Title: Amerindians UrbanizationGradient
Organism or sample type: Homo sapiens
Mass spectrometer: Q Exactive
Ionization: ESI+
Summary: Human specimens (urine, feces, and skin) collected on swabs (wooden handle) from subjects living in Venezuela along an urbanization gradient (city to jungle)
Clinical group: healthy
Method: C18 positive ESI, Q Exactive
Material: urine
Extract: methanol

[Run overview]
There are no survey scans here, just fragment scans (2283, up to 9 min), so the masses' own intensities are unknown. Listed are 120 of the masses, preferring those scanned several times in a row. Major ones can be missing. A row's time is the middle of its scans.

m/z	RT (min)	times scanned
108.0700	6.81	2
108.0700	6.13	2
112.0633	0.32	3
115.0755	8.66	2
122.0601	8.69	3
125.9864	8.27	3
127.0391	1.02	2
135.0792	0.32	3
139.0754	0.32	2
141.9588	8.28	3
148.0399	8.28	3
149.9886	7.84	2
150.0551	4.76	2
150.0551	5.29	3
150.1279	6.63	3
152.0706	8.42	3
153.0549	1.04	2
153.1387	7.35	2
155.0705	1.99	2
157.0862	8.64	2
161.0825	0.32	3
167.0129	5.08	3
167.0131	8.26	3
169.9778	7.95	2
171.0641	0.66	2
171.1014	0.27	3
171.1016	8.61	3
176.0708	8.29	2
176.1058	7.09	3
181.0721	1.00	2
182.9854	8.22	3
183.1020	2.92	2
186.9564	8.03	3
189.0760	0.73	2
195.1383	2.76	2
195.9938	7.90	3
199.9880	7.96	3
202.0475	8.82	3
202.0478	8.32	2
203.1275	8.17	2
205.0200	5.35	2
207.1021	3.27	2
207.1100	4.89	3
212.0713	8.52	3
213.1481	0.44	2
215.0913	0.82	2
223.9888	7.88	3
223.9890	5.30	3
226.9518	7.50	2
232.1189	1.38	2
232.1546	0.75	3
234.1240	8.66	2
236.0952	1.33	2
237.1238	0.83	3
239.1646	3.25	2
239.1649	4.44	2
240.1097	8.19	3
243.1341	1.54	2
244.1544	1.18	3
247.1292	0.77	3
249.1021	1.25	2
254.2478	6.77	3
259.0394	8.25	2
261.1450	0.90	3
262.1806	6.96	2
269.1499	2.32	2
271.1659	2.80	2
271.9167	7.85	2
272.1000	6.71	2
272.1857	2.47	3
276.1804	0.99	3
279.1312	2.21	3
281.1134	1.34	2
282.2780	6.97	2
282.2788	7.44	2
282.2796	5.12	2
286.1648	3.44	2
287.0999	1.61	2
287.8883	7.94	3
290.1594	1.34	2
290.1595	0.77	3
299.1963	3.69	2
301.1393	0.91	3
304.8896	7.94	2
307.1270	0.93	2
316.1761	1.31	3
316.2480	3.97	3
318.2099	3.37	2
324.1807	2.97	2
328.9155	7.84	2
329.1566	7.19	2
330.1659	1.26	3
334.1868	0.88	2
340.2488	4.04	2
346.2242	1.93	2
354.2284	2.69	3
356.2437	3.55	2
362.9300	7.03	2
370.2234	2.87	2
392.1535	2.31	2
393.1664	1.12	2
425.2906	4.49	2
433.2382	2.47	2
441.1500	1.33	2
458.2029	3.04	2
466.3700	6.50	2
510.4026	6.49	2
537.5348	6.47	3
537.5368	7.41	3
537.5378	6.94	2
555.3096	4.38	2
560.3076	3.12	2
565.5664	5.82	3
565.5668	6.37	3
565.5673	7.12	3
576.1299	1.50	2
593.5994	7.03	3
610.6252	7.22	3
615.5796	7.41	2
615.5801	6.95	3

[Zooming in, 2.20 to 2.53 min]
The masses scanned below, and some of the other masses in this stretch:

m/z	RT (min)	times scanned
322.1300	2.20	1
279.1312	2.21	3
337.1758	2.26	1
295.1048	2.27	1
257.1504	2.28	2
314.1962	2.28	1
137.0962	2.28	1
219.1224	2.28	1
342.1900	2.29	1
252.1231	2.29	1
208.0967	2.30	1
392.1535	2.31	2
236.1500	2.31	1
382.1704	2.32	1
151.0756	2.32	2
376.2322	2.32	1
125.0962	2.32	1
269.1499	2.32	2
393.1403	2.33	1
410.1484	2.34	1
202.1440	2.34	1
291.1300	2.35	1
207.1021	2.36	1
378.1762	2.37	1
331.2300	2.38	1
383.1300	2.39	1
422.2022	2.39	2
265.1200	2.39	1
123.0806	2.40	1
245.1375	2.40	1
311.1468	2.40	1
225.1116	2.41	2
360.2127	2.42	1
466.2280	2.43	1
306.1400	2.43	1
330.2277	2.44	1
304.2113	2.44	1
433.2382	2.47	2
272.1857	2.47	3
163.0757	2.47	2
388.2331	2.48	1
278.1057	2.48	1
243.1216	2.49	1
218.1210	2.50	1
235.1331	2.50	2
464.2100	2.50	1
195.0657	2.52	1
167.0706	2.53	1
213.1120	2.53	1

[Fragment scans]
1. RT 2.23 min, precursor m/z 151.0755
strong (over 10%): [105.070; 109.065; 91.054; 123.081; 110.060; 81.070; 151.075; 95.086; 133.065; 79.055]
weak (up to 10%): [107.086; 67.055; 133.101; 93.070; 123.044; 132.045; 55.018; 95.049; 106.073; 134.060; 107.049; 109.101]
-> The ion is C9H11O2+. May be an in-source fragment. (p = 1.00).
Assigned peaks:
  m/z 151.075 C9H11O2+ precursor
  m/z 133.065 C9H9O+ loss of H2O
  m/z 123.081 C8H11O+ loss of CO
  m/z 123.044 C7H7O2+ loss of C2H4
  m/z 109.065 C7H9O+ loss of C2H2O
  m/z 107.086 C8H11+ loss of CO2
  m/z 107.049 C7H7O+ loss of C2H4O
  m/z 105.070 C8H9+ loss of CH2O2
  m/z 95.086 C7H11+ loss of C2O2
  m/z 95.049 C6H7O+ loss of C3H4O
  m/z 93.070 C7H9+ loss of C2H2O2
  m/z 91.054 C7H7+ loss of C2H4O2
  m/z 81.070 C6H9+ loss of C3H2O2
  m/z 79.055 C6H7+ loss of C3H4O2
  m/z 67.055 C5H7+ loss of C4H4O2
  m/z 55.018 C3H3O+ loss of C6H8O

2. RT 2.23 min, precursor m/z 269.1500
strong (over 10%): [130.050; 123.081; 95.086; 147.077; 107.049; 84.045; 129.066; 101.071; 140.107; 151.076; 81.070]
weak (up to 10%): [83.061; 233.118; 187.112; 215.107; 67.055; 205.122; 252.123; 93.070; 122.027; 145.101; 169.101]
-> Likely formula C13H20N2O4 ([M+H]+, ion C13H21N2O4+). (p = 0.93). Class: Carboxylic acids and derivatives.
Assigned peaks:
  m/z 252.123 C13H18NO4+ loss of NH3
  m/z 151.076 C9H11O2+
  m/z 147.077 C5H11N2O3+
  m/z 145.101 C11H13+
  m/z 140.107 C8H14NO+
  m/z 130.050 C5H8NO3+
  m/z 129.066 C5H9N2O2+
  m/z 123.081 C8H11O+
  m/z 107.049 C7H7O+
  m/z 101.071 C4H9N2O+
  m/z 95.086 C7H11+
  m/z 93.070 C7H9+
  m/z 84.045 C4H6NO+
  m/z 83.061 C4H7N2+
  m/z 81.070 C6H9+
  m/z 67.055 C5H7+

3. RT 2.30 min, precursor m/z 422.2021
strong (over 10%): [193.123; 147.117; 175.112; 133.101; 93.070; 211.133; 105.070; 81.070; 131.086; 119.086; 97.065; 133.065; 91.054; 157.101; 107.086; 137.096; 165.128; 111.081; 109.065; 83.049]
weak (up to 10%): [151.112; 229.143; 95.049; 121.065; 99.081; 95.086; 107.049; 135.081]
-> Likely formula C18H28O10 ([M+NH4]+, ion C18H32NO10+). (p = 0.80).
Assigned peaks:
  m/z 229.143 C12H21O4+
  m/z 211.133 C12H19O3+
  m/z 193.123 C12H17O2+
  m/z 175.112 C12H15O+
  m/z 165.128 C11H17O+
  m/z 157.101 C12H13+
  m/z 151.112 C10H15O+
  m/z 147.117 C11H15+
  m/z 137.096 C9H13O+
  m/z 135.081 C9H11O+
  m/z 133.101 C10H13+
  m/z 133.065 C9H9O+
  m/z 131.086 C10H11+
  m/z 121.065 C8H9O+
  m/z 119.086 C9H11+
  m/z 111.081 C7H11O+
  m/z 109.065 C7H9O+
  m/z 107.086 C8H11+
  m/z 107.049 C7H7O+
  m/z 105.070 C8H9+
  m/z 99.081 C6H11O+
  m/z 97.065 C6H9O+
  m/z 95.086 C7H11+
  m/z 95.049 C6H7O+
  m/z 93.070 C7H9+
  m/z 91.054 C7H7+
  m/z 83.049 C5H7O+
  m/z 81.070 C6H9+

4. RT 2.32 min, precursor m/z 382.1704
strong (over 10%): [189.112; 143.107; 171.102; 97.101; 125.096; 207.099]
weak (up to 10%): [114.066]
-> Likely formula C15H24O10 ([M+NH4]+, ion C15H28NO10+). (p = 0.97).
Assigned peaks:
  m/z 189.112 C9H17O4+
  m/z 171.102 C9H15O3+
  m/z 143.107 C8H15O2+
  m/z 125.096 C8H13O+
  m/z 97.101 C7H13+

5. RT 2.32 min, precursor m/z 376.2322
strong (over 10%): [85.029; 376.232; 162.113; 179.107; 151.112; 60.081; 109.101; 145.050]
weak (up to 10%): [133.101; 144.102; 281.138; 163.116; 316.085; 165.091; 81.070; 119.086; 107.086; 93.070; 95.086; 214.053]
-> Tentatively the lipid CAR 11:1;O3 (C18H33NO7, [M+H]+). (p = 0.53).
Assigned peaks:
  m/z 376.232 C18H34NO7+ precursor
  m/z 281.138 C15H21O5+
  m/z 179.107 C11H15O2+
  m/z 165.091 C10H13O2+
  m/z 162.113 C7H16NO3+
  m/z 151.112 C10H15O+
  m/z 145.050 C6H9O4+
  m/z 144.102 C7H14NO2+
  m/z 133.101 C10H13+
  m/z 119.086 C9H11+
  m/z 109.101 C8H13+
  m/z 107.086 C8H11+
  m/z 95.086 C7H11+
  m/z 93.070 C7H9+
  m/z 85.029 C4H5O2+
  m/z 81.070 C6H9+
  m/z 60.081 C3H10N+

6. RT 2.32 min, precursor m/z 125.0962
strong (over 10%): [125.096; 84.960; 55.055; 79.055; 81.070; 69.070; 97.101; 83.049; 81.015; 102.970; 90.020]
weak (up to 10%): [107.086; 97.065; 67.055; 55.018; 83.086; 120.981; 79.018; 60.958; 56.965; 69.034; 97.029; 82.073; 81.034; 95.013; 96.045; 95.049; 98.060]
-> The ion is C8H13O+. (p = 1.00).
Assigned peaks:
  m/z 125.096 C8H13O+ precursor
  m/z 107.086 C8H11+ loss of H2O
  m/z 97.101 C7H13+ loss of CO
  m/z 97.065 C6H9O+ loss of C2H4
  m/z 95.049 C6H7O+ loss of C2H6
  m/z 83.086 C6H11+ loss of C2H2O
  m/z 83.049 C5H7O+ loss of C3H6
  m/z 81.070 C6H9+ loss of C2H4O
  m/z 81.034 C5H5O+ loss of C3H8
  m/z 79.055 C6H7+ loss of C2H6O
  m/z 69.070 C5H9+ loss of C3H4O
  m/z 69.034 C4H5O+ loss of C4H8
  m/z 67.055 C5H7+ loss of C3H6O
  m/z 55.055 C4H7+ loss of C4H6O
  m/z 55.018 C3H3O+ loss of C5H10

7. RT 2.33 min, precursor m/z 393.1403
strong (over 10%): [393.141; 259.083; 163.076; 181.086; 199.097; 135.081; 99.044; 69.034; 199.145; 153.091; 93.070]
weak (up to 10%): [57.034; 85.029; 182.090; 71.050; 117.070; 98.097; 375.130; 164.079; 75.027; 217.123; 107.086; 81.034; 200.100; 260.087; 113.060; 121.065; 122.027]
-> Likely formula C17H20N4O7 ([M+H]+, ion C17H21N4O7+). (p = 0.78). Class: Pteridines and derivatives.
Assigned peaks:
  m/z 393.141 C17H21N4O7+ precursor
  m/z 375.130 C17H19N4O6+ loss of H2O
  m/z 217.123 C14H17O2+
  m/z 199.097 C10H15O4+
  m/z 181.086 C10H13O3+
  m/z 163.076 C10H11O2+
  m/z 153.091 C9H13O2+
  m/z 135.081 C9H11O+
  m/z 121.065 C8H9O+
  m/z 117.070 C9H9+
  m/z 113.060 C6H9O2+
  m/z 107.086 C8H11+
  m/z 99.044 C5H7O2+
  m/z 98.097 C6H12N+
  m/z 93.070 C7H9+
  m/z 85.029 C4H5O2+
  m/z 81.034 C5H5O+
  m/z 71.050 C4H7O+
  m/z 69.034 C4H5O+
  m/z 57.034 C3H5O+
Candidates for C17H20N4O7 [M+H]+, with the chance of each:
  Cc1cc2nc3c(=O)[nH]c(=O)nc-3n(CC(O)C(O)C(O)CO)c2cc1CO: 0.06
  Riboflavol, Cc1cc2nc3c(=O)n(O)c(=O)nc-3n(CC(O)C(O)C(O)CO)c2cc1C: 0.05
  Cc1cc2c(nc3c(=O)[nH]c(=O)nc-3n2CC(O)C(O)C(O)CO)c(O)c1C (in silico): 0.03
  none of these: 0.86

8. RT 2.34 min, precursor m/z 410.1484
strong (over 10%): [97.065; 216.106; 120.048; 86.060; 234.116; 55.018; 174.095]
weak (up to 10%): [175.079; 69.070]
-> Likely formula C16H27NO9S ([M+H]+, ion C16H28NO9S+). (p = 0.95). Class: Fatty Acyls.
Assigned peaks:
  m/z 234.116 C10H20NO3S+
  m/z 216.106 C10H18NO2S+
  m/z 175.079 C8H15O2S+
  m/z 174.095 C8H16NOS+
  m/z 120.048 C4H10NOS+
  m/z 97.065 C6H9O+
  m/z 86.060 C4H8NO+
  m/z 69.070 C5H9+
  m/z 55.018 C3H3O+

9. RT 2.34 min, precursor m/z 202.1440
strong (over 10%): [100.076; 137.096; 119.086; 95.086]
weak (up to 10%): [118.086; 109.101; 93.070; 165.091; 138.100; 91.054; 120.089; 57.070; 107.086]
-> Likely formula C10H19NO3 ([M+H]+, ion C10H20NO3+). (p = 0.96).
Assigned peaks:
  m/z 137.096 C9H13O+
  m/z 119.086 C9H11+
  m/z 118.086 C5H12NO2+ loss of C5H8O
  m/z 109.101 C8H13+ loss of C2H7NO3
  m/z 107.086 C8H11+
  m/z 100.076 C5H10NO+
  m/z 95.086 C7H11+
  m/z 93.070 C7H9+
  m/z 91.054 C7H7+
  m/z 57.070 C4H9+

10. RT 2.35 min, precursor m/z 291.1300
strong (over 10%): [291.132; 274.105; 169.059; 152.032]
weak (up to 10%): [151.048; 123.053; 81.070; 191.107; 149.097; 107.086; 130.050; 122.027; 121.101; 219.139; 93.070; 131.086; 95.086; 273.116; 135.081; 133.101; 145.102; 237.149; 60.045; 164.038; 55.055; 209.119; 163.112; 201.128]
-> Likely formula C13H20N2O4 ([M+Na]+, ion C13H20N2NaO4+). (p = 0.81).
Assigned peaks:
  m/z 291.132 C13H20N2NaO4+ precursor
  m/z 274.105 C13H17NNaO4+ loss of NH3
  m/z 209.119 C12H17O3+ loss of CH3N2NaO
  m/z 191.107 C12H15O2+
  m/z 169.059 C5H10N2NaO3+
  m/z 163.112 C11H15O+
  m/z 152.032 C5H7NNaO3+
  m/z 151.048 C5H8N2NaO2+
  m/z 149.097 C10H13O+
  m/z 145.102 C11H13+
  m/z 135.081 C9H11O+
  m/z 133.101 C10H13+
  m/z 131.086 C10H11+
  m/z 130.050 C5H8NO3+
  m/z 123.053 C4H8N2NaO+
  m/z 121.101 C9H13+
  m/z 107.086 C8H11+
  m/z 95.086 C7H11+
  m/z 93.070 C7H9+
  m/z 81.070 C6H9+
  m/z 60.045 C2H6NO+
  m/z 55.055 C4H7+

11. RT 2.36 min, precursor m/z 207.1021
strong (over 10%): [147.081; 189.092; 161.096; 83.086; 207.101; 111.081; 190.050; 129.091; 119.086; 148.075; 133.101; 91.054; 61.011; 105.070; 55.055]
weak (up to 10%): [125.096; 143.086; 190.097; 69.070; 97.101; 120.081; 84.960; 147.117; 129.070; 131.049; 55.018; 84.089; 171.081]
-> The ion is C12H15O3+. (p = 0.98).
Assigned peaks:
  m/z 207.101 C12H15O3+ precursor
  m/z 171.081 C12H11O+ loss of 2 H2O
  m/z 161.096 C11H13O+ loss of CH2O2
  m/z 147.081 C10H11O+ loss of C2H4O2
  m/z 143.086 C11H11+ loss of CH2O2 + H2O
  m/z 133.101 C10H13+ loss of C2H2O3
  m/z 131.049 C9H7O+ loss of C3H8O2
  m/z 129.070 C10H9+ loss of C2H6O3
  m/z 125.096 C8H13O+ loss of C4H2O2
  m/z 119.086 C9H11+ loss of C3H4O3
  m/z 111.081 C7H11O+ loss of C5H4O2
  m/z 105.070 C8H9+
  m/z 91.054 C7H7+
  m/z 83.086 C6H11+
  m/z 69.070 C5H9+
  m/z 55.055 C4H7+
  m/z 55.018 C3H3O+

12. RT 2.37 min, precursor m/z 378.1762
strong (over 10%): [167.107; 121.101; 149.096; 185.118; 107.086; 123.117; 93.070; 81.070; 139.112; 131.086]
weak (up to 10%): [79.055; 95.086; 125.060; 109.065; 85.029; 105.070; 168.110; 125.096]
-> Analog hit: [(2S,3R,4S,5S,6R)-3,4,5-trihydroxy-6-(hydroxymethyl)oxan-2-yl] (2E,6E)-8-hydroxy-2,6-dimethylocta-2,6-dienoate | CC(=CCO)CCC=C(C)C(=O)OC1OC(CO)C(O)C(O)C1O | [M+NH4]+ | delta +13.9793 | +O -H2. That gives C16H24O9 ([M+NH4]+). The link is tentative.
Assigned peaks:
  m/z 185.118 C10H17O3+
  m/z 167.107 C10H15O2+
  m/z 149.096 C10H13O+
  m/z 139.112 C9H15O+
  m/z 131.086 C10H11+
  m/z 125.060 C7H9O2+
  m/z 123.117 C9H15+
  m/z 121.101 C9H13+
  m/z 109.065 C7H9O+
  m/z 107.086 C8H11+
  m/z 105.070 C8H9+
  m/z 95.086 C7H11+
  m/z 93.070 C7H9+
  m/z 85.029 C4H5O2+
  m/z 81.070 C6H9+
  m/z 79.055 C6H7+

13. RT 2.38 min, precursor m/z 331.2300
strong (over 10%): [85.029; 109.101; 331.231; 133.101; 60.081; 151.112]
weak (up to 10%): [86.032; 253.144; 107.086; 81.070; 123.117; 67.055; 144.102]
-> Tentatively the lipid CAR 10:1;O (C17H31NO5, [M+H]+). The selected precursor is its M+1 isotope peak. (p = 0.50)

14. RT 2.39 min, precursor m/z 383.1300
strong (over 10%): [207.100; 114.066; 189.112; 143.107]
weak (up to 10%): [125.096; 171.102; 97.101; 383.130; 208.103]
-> Likely formula C16H24O9 ([M+Na]+, ion C16H24NaO9+). (p = 0.75).
Assigned peaks:
  m/z 383.130 C16H24NaO9+ precursor
  m/z 207.100 C10H16NaO3+
  m/z 189.112 C9H17O4+
  m/z 171.102 C9H15O3+
  m/z 143.107 C8H15O2+
  m/z 125.096 C8H13O+
  m/z 97.101 C7H13+

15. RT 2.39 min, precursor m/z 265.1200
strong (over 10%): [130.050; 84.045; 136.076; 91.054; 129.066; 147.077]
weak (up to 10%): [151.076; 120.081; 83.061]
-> Neutral formula C13H16N2O4 ([M+H]+); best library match Phenylacetylglutamine, SMILES NC(=O)CCC(NC(=O)Cc1ccccc1)C(=O)O. Class: Organic acids and derivatives / Carboxylic acids and derivatives.
Assigned peaks:
  m/z 147.077 C5H11N2O3+
  m/z 136.076 C8H10NO+
  m/z 130.050 C5H8NO3+
  m/z 129.066 C5H9N2O2+
  m/z 91.054 C7H7+ benzyl/tropylium
  m/z 84.045 C4H6NO+
  m/z 83.061 C4H7N2+

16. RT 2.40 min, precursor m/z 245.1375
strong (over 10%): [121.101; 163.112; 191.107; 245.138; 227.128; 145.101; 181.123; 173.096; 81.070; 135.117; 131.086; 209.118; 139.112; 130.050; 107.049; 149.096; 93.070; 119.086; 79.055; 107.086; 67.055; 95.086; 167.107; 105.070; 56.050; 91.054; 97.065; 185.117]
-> Likely formula C12H20O5 ([M+H]+, ion C12H21O5+). (p = 0.74).
Assigned peaks:
  m/z 245.138 C12H21O5+ precursor
  m/z 227.128 C12H19O4+ loss of H2O
  m/z 209.118 C12H17O3+ loss of 2 H2O
  m/z 191.107 C12H15O2+ loss of 3 H2O
  m/z 185.117 C10H17O3+ loss of C2H4O2
  m/z 181.123 C11H17O2+ loss of CH2O2 + H2O
  m/z 173.096 C12H13O+
  m/z 167.107 C10H15O2+ loss of C2H6O3
  m/z 163.112 C11H15O+
  m/z 149.096 C10H13O+
  m/z 145.101 C11H13+
  m/z 139.112 C9H15O+
  m/z 135.117 C10H15+
  m/z 131.086 C10H11+
  m/z 121.101 C9H13+
  m/z 119.086 C9H11+
  m/z 107.086 C8H11+
  m/z 107.049 C7H7O+
  m/z 105.070 C8H9+
  m/z 97.065 C6H9O+
  m/z 95.086 C7H11+
  m/z 93.070 C7H9+
  m/z 91.054 C7H7+
  m/z 81.070 C6H9+
  m/z 79.055 C6H7+
  m/z 67.055 C5H7+

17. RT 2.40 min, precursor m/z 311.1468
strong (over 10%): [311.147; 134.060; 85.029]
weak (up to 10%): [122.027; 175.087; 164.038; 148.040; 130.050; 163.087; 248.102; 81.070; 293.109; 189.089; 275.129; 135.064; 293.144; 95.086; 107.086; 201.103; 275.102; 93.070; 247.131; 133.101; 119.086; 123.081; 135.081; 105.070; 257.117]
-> Ion formula probably C14H24NaO6+. A better scan would help confirm this.

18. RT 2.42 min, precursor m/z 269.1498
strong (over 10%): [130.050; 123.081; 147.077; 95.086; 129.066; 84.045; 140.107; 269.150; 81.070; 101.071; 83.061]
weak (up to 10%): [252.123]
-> Likely formula C13H20N2O4 ([M+H]+, ion C13H21N2O4+). (p = 0.75). Class: Carboxylic acids and derivatives.
Assigned peaks:
  m/z 269.150 C13H21N2O4+ precursor
  m/z 252.123 C13H18NO4+ loss of NH3
  m/z 147.077 C5H11N2O3+
  m/z 140.107 C8H14NO+
  m/z 130.050 C5H8NO3+
  m/z 129.066 C5H9N2O2+
  m/z 123.081 C8H11O+
  m/z 101.071 C4H9N2O+
  m/z 95.086 C7H11+
  m/z 84.045 C4H6NO+
  m/z 83.061 C4H7N2+
  m/z 81.070 C6H9+

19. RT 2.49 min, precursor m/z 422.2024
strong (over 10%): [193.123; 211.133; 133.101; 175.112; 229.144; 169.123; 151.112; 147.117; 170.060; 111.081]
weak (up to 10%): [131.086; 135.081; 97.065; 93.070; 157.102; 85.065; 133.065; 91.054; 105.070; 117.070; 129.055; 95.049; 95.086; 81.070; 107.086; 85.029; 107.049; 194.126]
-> Ion formula probably C18H32NO10+. (p = 0.59).
Assigned peaks:
  m/z 229.144 C12H21O4+
  m/z 211.133 C12H19O3+
  m/z 193.123 C12H17O2+
  m/z 175.112 C12H15O+
  m/z 170.060 C11H8NO+
  m/z 169.123 C10H17O2+
  m/z 157.102 C12H13+
  m/z 151.112 C10H15O+
  m/z 147.117 C11H15+
  m/z 135.081 C9H11O+
  m/z 133.101 C10H13+
  m/z 133.065 C9H9O+
  m/z 131.086 C10H11+
  m/z 129.055 C6H9O3+
  m/z 117.070 C9H9+
  m/z 111.081 C7H11O+
  m/z 107.086 C8H11+
  m/z 107.049 C7H7O+
  m/z 105.070 C8H9+
  m/z 97.065 C6H9O+
  m/z 95.086 C7H11+
  m/z 95.049 C6H7O+
  m/z 93.070 C7H9+
  m/z 91.054 C7H7+
  m/z 85.065 C5H9O+
  m/z 85.029 C4H5O2+
  m/z 81.070 C6H9+

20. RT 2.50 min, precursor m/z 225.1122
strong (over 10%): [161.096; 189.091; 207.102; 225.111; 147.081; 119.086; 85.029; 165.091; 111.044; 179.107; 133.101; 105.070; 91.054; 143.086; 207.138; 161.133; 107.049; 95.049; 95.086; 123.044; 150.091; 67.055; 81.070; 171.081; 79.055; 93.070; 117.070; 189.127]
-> The ion is C12H17O4+. (p = 1.00).
Assigned peaks:
  m/z 225.111 C12H17O4+ precursor
  m/z 207.102 C12H15O3+ loss of H2O
  m/z 189.091 C12H13O2+ loss of 2 H2O
  m/z 179.107 C11H15O2+ loss of CH2O2
  m/z 171.081 C12H11O+ loss of 3 H2O
  m/z 165.091 C10H13O2+ loss of C2H4O2
  m/z 161.096 C11H13O+ loss of CH2O2 + H2O
  m/z 147.081 C10H11O+ loss of C2H6O3
  m/z 143.086 C11H11+
  m/z 133.101 C10H13+ loss of C2H4O4
  m/z 123.044 C7H7O2+
  m/z 119.086 C9H11+
  m/z 117.070 C9H9+
  m/z 111.044 C6H7O2+
  m/z 107.049 C7H7O+
  m/z 105.070 C8H9+
  m/z 95.086 C7H11+
  m/z 95.049 C6H7O+
  m/z 93.070 C7H9+
  m/z 91.054 C7H7+
  m/z 85.029 C4H5O2+
  m/z 81.070 C6H9+
  m/z 79.055 C6H7+
  m/z 67.055 C5H7+

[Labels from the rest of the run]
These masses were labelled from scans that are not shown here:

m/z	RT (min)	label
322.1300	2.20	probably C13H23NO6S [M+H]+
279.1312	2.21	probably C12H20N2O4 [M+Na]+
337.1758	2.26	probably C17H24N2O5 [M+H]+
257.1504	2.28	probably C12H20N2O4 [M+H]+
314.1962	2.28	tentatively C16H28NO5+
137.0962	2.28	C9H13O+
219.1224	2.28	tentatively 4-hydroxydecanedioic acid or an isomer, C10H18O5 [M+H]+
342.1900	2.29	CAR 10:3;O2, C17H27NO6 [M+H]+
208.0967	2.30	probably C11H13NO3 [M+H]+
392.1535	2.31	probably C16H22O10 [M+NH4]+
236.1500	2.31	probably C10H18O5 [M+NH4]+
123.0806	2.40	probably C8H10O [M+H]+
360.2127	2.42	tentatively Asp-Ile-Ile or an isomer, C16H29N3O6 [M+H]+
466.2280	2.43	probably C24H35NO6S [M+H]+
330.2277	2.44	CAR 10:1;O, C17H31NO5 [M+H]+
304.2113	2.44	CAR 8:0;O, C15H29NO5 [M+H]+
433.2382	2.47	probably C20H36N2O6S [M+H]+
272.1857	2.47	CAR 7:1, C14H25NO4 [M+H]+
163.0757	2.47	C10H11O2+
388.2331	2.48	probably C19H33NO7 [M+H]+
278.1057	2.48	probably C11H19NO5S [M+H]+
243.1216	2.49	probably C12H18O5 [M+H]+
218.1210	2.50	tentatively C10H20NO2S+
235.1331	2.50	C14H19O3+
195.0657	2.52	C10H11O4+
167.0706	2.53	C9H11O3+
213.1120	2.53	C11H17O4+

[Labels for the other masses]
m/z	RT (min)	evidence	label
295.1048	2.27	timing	probably [M+K]+ of the molecule that gives 279.1312 (C12H20N2O4)
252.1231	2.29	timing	probably [M+H-NH3]+ of the molecule that gives 269.1499 (C13H20N2O4)
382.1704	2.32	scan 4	probably C15H24O10 [M+NH4]+
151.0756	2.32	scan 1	C9H11O2+
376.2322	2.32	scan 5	tentatively CAR 11:1;O3, C18H33NO7 [M+H]+
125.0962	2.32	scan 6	C8H13O+
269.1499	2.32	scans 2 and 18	probably C13H20N2O4 [M+H]+
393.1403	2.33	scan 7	probably C17H20N4O7 [M+H]+
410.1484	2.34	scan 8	probably C16H27NO9S [M+H]+
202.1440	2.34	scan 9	probably C10H19NO3 [M+H]+
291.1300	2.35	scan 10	probably C13H20N2O4 [M+Na]+
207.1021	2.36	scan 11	C12H15O3+
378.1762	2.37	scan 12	probably C16H24O9 [M+NH4]+
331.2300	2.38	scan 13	perhaps an isotope peak of C17H32NO5+
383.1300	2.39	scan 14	probably C16H24O9 [M+Na]+
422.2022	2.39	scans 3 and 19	probably C18H28O10 [M+NH4]+
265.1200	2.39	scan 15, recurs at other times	putatively Phenylacetylglutamine, C13H16N2O4 [M+H]+ (perhaps background, or a peak's tail)
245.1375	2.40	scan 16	probably C12H20O5 [M+H]+
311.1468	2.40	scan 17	tentatively C14H24NaO6+
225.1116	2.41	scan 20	C12H17O4+
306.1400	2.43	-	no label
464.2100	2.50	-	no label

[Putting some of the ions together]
- At 2.21 min, 2 masses probably come from one molecule, C12H20N2O4: 279.1312 [M+Na]+ and 295.1048 [M+K]+.
- At 2.32 min, 2 masses probably come from one molecule, C13H20N2O4: 269.1499 [M+H]+ and 252.1231 [M+H-NH3]+.